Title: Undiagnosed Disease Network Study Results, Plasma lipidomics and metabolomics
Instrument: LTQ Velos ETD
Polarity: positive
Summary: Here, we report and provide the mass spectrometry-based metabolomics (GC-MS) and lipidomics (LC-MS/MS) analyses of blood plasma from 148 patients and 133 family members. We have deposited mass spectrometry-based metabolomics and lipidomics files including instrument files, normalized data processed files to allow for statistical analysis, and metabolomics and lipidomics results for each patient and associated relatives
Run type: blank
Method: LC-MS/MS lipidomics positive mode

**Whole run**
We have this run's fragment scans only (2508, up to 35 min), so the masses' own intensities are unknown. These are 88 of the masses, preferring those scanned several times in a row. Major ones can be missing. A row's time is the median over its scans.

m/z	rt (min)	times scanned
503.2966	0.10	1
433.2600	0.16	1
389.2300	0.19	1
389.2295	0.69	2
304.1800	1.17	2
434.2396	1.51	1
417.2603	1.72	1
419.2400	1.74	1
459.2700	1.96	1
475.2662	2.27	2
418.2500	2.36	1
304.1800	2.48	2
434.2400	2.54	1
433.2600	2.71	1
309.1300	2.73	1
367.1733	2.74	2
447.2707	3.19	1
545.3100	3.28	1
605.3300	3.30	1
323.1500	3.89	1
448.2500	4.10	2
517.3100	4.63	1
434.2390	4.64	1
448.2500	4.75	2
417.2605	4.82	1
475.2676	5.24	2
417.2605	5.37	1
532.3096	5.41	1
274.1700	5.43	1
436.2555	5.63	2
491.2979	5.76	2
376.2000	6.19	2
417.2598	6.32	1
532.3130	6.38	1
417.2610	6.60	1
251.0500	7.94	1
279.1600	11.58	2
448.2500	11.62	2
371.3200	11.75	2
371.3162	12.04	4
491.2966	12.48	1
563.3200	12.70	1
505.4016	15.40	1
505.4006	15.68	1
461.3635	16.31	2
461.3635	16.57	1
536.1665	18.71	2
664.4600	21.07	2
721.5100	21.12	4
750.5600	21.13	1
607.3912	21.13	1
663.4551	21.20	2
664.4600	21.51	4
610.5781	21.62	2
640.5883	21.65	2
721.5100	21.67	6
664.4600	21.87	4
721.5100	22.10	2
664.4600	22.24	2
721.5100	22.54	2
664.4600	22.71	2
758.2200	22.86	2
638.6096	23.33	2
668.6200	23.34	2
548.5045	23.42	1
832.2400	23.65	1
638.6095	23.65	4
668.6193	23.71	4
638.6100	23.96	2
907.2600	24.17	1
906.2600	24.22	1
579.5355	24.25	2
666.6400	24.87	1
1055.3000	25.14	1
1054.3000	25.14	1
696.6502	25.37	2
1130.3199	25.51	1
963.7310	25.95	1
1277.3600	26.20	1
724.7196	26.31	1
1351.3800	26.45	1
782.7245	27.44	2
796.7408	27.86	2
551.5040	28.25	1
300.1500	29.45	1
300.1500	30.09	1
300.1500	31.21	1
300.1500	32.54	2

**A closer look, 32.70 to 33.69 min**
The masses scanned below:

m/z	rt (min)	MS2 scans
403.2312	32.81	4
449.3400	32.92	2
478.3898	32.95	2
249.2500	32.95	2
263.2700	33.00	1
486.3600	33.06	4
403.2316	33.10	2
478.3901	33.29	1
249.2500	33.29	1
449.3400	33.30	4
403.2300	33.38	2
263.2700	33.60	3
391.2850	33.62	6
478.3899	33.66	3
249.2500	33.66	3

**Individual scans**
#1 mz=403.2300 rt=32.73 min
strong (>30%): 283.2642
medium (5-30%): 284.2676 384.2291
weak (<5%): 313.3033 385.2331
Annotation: Candidate ion formulas, none certain: C24H35O3S+ 0.16.

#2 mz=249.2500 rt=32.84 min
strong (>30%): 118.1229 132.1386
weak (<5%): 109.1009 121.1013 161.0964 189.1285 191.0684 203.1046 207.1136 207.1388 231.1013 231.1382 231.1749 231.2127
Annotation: Unknown.

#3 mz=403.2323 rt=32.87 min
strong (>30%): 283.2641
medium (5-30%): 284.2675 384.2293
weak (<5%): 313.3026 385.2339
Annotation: Best ion formula, uncertain: C20H35O8+. This scan alone may not settle the call.

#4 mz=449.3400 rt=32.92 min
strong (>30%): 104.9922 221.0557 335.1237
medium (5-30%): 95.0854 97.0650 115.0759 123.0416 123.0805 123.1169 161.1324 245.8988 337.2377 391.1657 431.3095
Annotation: Best ion formula, uncertain: C26H45N2O4+. This scan alone may not settle the call.

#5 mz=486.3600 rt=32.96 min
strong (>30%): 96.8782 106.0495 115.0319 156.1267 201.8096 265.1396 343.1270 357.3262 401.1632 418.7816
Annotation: Best ion formula, uncertain: C30H48NO4+. This scan alone may not settle the call.

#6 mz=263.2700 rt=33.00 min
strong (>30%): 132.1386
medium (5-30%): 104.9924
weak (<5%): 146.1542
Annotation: Best ion formula, uncertain: C14H35N2O2+.
Assigned peaks:
m/z 132.1386 C7H18NO+

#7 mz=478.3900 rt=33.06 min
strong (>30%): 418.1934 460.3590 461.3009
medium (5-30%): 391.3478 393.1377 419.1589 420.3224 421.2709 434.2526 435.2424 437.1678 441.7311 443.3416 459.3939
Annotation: Best ion formula, uncertain: C29H52NO4+.

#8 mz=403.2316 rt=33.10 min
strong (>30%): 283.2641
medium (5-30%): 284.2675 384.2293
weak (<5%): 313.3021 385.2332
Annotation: Candidate ion formulas, none certain: C24H35O3S+ 0.10.

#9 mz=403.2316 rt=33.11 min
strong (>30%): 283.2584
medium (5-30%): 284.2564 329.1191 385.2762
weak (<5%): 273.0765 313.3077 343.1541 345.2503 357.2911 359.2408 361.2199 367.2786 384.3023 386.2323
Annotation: Best ion formula, uncertain: C20H35O8+. This scan alone may not settle the call. Some main peaks are unassigned, so the spectrum may be mixed.

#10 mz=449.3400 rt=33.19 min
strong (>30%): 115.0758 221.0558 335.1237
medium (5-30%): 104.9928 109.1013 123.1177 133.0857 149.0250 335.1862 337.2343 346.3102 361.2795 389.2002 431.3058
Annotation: Best ion formula, uncertain: C26H45N2O4+. This scan alone may not settle the call.

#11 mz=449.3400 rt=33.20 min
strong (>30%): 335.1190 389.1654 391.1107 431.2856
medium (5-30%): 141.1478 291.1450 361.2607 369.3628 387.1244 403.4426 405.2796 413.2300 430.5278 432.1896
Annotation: Best ion formula, uncertain: C26H45N2O4+. This scan alone may not settle the call.

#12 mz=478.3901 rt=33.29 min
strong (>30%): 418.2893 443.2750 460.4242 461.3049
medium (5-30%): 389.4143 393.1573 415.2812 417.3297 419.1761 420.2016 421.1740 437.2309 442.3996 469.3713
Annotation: Best ion formula, uncertain: C29H52NO4+. This scan alone may not settle the call.

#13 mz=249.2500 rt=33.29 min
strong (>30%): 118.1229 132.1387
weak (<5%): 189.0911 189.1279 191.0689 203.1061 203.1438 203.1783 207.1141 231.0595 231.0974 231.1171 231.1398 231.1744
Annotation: Unassigned.

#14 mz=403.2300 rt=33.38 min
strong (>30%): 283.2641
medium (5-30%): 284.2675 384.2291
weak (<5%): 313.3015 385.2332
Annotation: Candidate ion formulas, none certain: C24H35O3S+ 0.19.

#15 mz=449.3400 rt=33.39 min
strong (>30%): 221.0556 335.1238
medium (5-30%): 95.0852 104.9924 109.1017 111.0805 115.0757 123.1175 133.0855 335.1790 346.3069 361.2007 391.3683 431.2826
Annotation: Best ion formula, uncertain: C26H45N2O4+. This scan alone may not settle the call.

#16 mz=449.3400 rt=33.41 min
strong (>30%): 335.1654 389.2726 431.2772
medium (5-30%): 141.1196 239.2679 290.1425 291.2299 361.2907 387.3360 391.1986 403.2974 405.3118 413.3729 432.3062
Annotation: Best ion formula, uncertain: C26H45N2O4+. This scan alone may not settle the call.

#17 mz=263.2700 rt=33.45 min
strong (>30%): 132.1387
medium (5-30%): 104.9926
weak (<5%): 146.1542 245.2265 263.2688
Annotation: Best ion formula, uncertain: C14H35N2O2+.
Assigned peaks:
m/z 263.2688 C14H35N2O2+ (precursor)
m/z 132.1387 C7H18NO+

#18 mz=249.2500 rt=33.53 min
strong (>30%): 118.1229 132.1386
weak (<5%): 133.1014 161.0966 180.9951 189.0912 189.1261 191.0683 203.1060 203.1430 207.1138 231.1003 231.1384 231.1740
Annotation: Unassigned.

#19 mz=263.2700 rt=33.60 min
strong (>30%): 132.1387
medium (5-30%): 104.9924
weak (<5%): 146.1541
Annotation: Best ion formula, uncertain: C14H35N2O2+.
Assigned peaks:
m/z 132.1387 C7H18NO+

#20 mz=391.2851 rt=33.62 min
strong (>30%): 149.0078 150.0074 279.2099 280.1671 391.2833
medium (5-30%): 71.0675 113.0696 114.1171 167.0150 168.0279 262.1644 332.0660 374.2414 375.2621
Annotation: Composition C24H39O4+; not identified further. This scan alone may not settle the call. Some main peaks are unassigned, so the spectrum may be mixed.

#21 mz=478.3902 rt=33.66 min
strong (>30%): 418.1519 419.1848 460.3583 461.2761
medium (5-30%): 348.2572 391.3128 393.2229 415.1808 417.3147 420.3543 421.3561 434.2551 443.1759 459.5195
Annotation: Best ion formula, uncertain: C29H52NO4+.

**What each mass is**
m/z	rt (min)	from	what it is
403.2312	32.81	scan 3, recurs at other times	tentatively C20H35O8+ (perhaps background, or a peak's tail)
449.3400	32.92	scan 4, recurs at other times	tentatively C26H45N2O4+ (perhaps background, or a peak's tail)
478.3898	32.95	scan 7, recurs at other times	tentatively C29H52NO4+ (perhaps background, or a peak's tail)
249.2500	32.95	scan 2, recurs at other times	unknown (perhaps background, or a peak's tail)
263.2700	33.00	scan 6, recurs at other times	tentatively C14H35N2O2+ (perhaps background, or a peak's tail)
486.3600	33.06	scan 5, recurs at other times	tentatively C30H48NO4+ (perhaps background, or a peak's tail)
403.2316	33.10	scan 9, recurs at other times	tentatively C20H35O8+ (the spectrum may be mixed) (perhaps background, or a peak's tail)
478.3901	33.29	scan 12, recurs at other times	tentatively C29H52NO4+ (perhaps background, or a peak's tail)
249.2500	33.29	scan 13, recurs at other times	unknown (perhaps background, or a peak's tail)
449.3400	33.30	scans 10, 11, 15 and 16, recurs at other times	tentatively C26H45N2O4+ (perhaps background, or a peak's tail)
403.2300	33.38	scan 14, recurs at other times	unknown (perhaps background, or a peak's tail)
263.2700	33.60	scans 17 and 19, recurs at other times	tentatively C14H35N2O2+ (perhaps background, or a peak's tail)
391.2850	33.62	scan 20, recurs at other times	probably C24H39O4+ (the spectrum may be mixed) (perhaps background, or a peak's tail)
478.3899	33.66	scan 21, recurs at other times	tentatively C29H52NO4+ (perhaps background, or a peak's tail)
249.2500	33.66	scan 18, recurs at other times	unknown (perhaps background, or a peak's tail)